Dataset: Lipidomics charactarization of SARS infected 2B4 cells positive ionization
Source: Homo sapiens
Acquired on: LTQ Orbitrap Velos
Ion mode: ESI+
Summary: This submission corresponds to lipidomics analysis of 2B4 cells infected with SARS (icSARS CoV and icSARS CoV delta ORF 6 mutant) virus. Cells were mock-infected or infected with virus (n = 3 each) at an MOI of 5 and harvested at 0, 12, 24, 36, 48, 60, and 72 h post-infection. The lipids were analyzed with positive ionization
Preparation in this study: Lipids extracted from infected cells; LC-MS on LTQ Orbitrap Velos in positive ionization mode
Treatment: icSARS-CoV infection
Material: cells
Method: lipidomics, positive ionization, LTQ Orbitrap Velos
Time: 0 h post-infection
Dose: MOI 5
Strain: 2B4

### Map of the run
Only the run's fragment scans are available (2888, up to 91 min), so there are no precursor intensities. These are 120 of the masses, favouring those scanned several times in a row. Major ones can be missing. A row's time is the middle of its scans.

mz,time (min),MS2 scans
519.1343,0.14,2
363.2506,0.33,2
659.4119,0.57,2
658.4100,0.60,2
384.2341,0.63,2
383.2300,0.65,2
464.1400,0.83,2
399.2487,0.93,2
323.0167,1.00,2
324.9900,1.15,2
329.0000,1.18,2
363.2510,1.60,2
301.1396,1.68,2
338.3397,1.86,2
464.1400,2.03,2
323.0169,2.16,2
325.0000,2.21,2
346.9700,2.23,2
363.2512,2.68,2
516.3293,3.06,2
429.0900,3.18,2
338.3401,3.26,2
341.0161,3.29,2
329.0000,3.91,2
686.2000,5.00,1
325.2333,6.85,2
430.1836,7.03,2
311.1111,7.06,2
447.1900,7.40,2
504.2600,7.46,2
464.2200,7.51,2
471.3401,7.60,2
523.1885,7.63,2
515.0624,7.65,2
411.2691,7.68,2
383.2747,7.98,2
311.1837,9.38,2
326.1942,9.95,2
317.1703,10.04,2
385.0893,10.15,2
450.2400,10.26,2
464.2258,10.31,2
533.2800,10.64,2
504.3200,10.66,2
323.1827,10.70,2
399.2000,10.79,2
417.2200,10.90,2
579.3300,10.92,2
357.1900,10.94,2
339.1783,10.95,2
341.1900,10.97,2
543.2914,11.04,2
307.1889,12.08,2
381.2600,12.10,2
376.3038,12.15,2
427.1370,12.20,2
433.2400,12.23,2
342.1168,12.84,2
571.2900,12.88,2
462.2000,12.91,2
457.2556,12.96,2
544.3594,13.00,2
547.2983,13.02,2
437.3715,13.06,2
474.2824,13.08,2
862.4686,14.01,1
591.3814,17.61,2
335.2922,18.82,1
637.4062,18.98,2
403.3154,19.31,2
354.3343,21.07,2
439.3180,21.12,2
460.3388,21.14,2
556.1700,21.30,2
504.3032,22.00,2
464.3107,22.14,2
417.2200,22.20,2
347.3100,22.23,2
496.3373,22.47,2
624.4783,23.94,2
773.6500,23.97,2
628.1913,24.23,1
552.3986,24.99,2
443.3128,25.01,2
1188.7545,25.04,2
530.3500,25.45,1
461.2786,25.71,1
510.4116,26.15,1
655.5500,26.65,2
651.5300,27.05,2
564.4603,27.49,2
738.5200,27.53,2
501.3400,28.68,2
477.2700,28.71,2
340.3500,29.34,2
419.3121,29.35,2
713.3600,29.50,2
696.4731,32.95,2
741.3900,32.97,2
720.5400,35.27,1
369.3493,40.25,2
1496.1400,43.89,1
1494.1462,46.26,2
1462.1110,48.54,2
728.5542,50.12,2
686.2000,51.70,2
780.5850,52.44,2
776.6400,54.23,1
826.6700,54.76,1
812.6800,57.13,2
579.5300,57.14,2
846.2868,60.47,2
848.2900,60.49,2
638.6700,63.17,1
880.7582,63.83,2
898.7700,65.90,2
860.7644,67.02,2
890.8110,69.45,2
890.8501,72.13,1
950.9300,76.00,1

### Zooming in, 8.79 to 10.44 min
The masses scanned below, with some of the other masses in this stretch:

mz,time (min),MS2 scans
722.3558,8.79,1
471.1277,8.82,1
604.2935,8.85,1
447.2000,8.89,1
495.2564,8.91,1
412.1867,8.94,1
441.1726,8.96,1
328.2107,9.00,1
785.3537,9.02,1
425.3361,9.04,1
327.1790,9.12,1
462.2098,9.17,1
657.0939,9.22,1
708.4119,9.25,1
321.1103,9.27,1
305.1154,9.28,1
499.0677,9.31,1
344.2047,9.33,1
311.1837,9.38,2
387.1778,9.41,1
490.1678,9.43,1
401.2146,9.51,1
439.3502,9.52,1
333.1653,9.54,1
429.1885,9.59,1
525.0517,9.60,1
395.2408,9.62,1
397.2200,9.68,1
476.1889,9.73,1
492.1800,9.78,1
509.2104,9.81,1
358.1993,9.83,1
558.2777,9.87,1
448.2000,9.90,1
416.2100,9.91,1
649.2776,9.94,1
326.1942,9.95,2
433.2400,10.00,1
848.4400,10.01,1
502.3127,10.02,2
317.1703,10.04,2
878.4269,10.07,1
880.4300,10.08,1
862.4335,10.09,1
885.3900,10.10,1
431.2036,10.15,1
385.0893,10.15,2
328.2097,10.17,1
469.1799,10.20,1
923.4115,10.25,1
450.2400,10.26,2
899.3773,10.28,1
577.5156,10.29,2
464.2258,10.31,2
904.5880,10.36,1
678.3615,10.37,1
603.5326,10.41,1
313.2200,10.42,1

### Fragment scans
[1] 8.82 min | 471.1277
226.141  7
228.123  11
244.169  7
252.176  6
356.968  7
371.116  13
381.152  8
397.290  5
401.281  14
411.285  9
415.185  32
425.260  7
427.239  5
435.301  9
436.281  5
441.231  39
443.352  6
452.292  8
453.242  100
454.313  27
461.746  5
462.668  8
Ion formula probably C19H30NaO8P2+. Another ion of the same compound would help confirm this. Much of the strong signal is not assigned to this ion.

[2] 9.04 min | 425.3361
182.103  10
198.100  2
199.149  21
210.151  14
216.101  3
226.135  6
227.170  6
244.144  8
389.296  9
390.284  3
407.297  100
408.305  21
Ion formula probably C24H45N2O4+. This scan alone may not settle the call. Much of the strong signal is not assigned to this ion.

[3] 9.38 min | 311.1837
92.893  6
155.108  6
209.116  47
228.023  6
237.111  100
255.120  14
C17H27O5+; most likely C17H26O5 as [M+H]+. No structure assigned. (p = 0.81).
Annotated peaks: 209.116 C12H17O3+; 237.111 C13H17O4+ (loss of C4H10O)

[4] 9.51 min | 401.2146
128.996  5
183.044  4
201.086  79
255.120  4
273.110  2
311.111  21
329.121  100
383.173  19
Ion formula C20H33O8+; adduct and structure open. This scan alone may not settle the call. Much of the strong signal is not assigned to this ion.

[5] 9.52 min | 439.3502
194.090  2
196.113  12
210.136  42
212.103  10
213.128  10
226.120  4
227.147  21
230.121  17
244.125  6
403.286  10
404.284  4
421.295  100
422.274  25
Ion formula probably C25H47N2O4+. This scan alone may not settle the call. Much of the strong signal is not assigned to this ion.

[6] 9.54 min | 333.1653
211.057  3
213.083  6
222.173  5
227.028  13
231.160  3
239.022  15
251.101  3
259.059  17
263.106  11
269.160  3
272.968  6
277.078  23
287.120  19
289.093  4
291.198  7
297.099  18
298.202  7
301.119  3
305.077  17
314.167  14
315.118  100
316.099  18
Ion formula probably C17H26NaO5+. This scan alone may not settle the call. Much of the strong signal is not assigned to this ion.

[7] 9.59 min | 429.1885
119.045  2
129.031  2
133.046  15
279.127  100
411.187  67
Ion formula C24H29O7+; adduct and structure open. This scan alone may not settle the call. Much of the strong signal is not assigned to this ion.

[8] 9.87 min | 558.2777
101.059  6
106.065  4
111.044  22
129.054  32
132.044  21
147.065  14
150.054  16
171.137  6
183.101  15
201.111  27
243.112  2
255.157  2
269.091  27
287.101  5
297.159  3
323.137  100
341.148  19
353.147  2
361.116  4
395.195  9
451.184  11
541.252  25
C29H40N3O8+; most likely C29H36N2O8 as [M+NH4]+. No structure assigned. (p = 0.80).
Annotated peaks: 101.059 C5H9O2+; 111.044 C6H7O2+; 129.054 C6H9O3+; 132.044 C8H6NO+; 147.065 C6H11O4+; 150.054 C8H8NO2+; 171.137 C10H19O2+; 183.101 C10H15O3+; 201.111 C10H17O4+; 269.091 C15H13N2O3+; 287.101 C15H15N2O4+; 323.137 C19H19N2O3+; 341.148 C19H21N2O4+; 395.195 C23H27N2O4+; 541.252 C29H37N2O8+ (loss of NH3)

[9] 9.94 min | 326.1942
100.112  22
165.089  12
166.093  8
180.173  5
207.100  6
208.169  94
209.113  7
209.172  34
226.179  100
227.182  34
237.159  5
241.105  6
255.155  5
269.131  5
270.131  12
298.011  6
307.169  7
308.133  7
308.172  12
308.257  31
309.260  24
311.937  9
Ion formula C17H28NO5+; adduct and structure open. This scan alone may not settle the call. (p = 0.98).
Annotated peaks: 165.089 C10H13O2+; 207.100 C12H15O3+; 208.169 C13H22NO+; 226.179 C13H24NO2+

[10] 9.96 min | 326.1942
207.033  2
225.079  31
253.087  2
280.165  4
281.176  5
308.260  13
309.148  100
Ion formula C17H28NO5+; adduct and structure open. This scan alone may not settle the call. Much of the strong signal is not assigned to this ion.

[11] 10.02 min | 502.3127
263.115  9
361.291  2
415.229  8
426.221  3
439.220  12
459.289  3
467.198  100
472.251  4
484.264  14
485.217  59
Ion formula C29H44NO6+; adduct and structure open. This scan alone may not settle the call. Much of the strong signal is not assigned to this ion.

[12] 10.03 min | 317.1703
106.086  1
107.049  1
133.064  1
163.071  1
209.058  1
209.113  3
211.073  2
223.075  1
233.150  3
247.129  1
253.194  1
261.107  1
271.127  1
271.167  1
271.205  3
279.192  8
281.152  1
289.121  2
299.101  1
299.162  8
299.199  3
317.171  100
Neutral losses: C4H8 to 261.107. By mass alone: 107.049 C7H7O+, 106.086 C4H12NO2+. No formula scored well. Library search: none.

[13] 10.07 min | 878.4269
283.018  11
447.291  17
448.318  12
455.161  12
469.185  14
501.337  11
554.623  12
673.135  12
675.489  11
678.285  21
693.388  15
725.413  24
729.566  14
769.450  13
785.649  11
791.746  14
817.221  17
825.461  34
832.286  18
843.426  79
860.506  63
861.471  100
Ion formula probably C48H64NO14+. Another ion of the same compound would help confirm this.

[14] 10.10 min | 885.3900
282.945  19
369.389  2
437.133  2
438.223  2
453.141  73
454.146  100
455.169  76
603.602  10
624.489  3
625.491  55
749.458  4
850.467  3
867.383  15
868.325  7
Ion formula probably C48H60NaO14+. What was isolated is the M+2 isotope of that ion. (p = 0.51)

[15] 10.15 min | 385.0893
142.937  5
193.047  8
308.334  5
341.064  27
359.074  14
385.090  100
Ion formula probably C20H17O8+. (p = 0.59).
Annotated peaks: 341.064 C18H13O7+ (loss of C2H4O); 359.074 C18H15O8+ (loss of C2H2); 385.090 C20H17O8+ (precursor)
Possible structures for C20H16O8 [M+H]+ (probability): COc1cc(O)c2c(=O)c3c(OC)cc4c(c3oc2c1OC)C1C=COC1O4 (0.11); not listed (0.89)

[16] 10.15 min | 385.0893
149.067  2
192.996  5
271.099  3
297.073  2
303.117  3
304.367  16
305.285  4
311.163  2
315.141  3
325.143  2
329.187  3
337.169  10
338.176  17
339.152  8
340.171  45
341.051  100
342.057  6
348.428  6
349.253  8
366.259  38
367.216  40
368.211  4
Ion formula probably C20H17O8+. This scan alone may not settle the call.

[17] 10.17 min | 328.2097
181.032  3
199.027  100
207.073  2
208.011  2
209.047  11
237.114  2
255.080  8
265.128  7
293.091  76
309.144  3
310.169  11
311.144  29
Ion formula C17H30NO5+; adduct and structure open. This scan alone may not settle the call. Much of the strong signal is not assigned to this ion.

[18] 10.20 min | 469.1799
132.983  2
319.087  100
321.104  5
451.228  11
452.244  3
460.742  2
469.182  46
Ion formula probably C24H30NaO8+. This scan alone may not settle the call. Much of the strong signal is not assigned to this ion.

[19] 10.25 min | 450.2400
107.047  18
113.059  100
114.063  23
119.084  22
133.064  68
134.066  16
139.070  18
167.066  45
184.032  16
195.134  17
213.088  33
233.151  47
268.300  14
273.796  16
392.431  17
By mass alone: 119.084 C9H11+, 113.059 C6H9O2+. No formula scored well. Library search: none.

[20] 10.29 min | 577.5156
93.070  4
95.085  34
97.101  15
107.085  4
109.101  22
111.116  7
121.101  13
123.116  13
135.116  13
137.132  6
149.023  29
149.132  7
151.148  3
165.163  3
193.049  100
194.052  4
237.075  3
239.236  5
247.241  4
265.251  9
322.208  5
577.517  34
Ion formula C37H69O4+; adduct and structure open.

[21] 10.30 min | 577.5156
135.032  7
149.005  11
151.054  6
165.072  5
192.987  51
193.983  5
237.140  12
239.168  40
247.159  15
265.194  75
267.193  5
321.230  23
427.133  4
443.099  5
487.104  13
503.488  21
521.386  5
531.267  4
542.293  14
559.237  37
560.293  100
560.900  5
Ion formula C37H69O4+; adduct and structure open. This scan alone may not settle the call.

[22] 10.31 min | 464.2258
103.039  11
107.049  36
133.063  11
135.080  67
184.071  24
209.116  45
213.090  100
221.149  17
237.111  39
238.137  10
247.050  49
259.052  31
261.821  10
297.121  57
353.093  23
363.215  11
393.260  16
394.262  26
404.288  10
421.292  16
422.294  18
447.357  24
Ion formula probably C24H34NO8+. (p = 0.61).
Annotated peaks: 103.039 C4H7O3+; 107.049 C7H7O+; 135.080 C9H11O+; 209.116 C12H17O3+; 213.090 C14H13O2+; 237.111 C13H17O4+; 363.215 C21H31O5+
Possible structures for C24H30O8 [M+NH4]+ (probability): CC(=O)OCC(O)COc1ccc(C(C)(C)c2ccc(OCC(O)COC=O)cc2)cc1 (in silico) (0.13); not listed (0.87)

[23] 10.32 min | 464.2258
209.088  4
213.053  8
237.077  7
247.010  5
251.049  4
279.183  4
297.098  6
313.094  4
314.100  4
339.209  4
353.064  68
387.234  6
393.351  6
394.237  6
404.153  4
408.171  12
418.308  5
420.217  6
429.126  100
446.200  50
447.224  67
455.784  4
Ion formula probably C24H34NO8+. Another ion of the same compound would help confirm this. Much of the strong signal is not assigned to this ion.

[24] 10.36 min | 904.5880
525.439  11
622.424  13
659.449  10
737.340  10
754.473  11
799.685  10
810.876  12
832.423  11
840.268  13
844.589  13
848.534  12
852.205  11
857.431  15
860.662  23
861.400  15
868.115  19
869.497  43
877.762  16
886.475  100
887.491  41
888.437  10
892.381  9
Ion formula probably C47H87NO13P+. This scan alone may not settle the call. Much of the strong signal is not assigned to this ion.

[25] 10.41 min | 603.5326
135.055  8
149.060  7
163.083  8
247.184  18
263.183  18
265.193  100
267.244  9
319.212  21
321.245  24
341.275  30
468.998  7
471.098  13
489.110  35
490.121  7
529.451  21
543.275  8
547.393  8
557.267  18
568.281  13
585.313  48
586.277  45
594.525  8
Ion formula probably C39H71O4+. This scan alone may not settle the call.

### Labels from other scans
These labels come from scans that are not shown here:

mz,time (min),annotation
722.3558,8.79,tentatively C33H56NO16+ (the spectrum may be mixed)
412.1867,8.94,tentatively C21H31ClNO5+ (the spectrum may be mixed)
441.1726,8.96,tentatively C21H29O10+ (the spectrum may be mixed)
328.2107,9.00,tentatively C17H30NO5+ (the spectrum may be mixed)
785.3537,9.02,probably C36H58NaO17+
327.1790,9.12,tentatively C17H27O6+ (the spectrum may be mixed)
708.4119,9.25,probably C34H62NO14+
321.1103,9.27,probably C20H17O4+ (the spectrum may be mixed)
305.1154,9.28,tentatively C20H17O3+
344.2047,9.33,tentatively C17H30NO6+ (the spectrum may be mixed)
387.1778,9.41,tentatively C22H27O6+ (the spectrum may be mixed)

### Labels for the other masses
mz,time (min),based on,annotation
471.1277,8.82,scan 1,tentatively C19H30NaO8P2+ (the spectrum may be mixed)
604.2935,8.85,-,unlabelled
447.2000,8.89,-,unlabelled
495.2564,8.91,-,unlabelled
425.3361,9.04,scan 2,tentatively C24H45N2O4+ (the spectrum may be mixed)
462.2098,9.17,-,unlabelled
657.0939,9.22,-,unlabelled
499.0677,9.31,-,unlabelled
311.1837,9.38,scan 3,probably C17H26O5 [M+H]+
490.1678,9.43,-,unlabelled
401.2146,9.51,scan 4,probably C20H33O8+ (the spectrum may be mixed)
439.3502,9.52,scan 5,tentatively C25H47N2O4+ (the spectrum may be mixed)
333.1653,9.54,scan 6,tentatively C17H26NaO5+ (the spectrum may be mixed)
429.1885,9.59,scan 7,probably C24H29O7+ (the spectrum may be mixed)
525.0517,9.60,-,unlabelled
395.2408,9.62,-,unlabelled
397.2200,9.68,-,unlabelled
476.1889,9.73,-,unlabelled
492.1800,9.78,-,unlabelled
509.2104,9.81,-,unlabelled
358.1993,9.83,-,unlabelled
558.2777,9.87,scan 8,probably C29H36N2O8 [M+NH4]+
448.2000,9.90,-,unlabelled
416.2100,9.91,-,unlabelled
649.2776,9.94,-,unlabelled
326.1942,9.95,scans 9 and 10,probably C17H28NO5+
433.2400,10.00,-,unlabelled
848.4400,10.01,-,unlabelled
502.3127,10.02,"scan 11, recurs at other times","probably C29H44NO6+ (the spectrum may be mixed) (perhaps background, or a peak's tail)"
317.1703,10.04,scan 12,unlabelled
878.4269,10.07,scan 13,tentatively C48H64NO14+
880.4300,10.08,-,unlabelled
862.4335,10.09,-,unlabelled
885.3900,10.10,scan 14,perhaps an isotope peak of C48H60NaO14+
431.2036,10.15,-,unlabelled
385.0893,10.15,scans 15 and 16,tentatively C20H17O8+
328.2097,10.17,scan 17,probably C17H30NO5+ (the spectrum may be mixed)
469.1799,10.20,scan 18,tentatively C24H30NaO8+ (the spectrum may be mixed)
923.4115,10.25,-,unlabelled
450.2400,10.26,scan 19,unlabelled
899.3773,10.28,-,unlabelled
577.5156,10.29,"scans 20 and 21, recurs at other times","probably C37H69O4+ (perhaps background, or a peak's tail)"
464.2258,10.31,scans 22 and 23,tentatively C24H34NO8+
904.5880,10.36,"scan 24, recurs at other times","tentatively C47H87NO13P+ (the spectrum may be mixed) (perhaps background, or a peak's tail)"
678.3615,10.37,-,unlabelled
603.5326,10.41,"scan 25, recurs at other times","tentatively C39H71O4+ (perhaps background, or a peak's tail)"
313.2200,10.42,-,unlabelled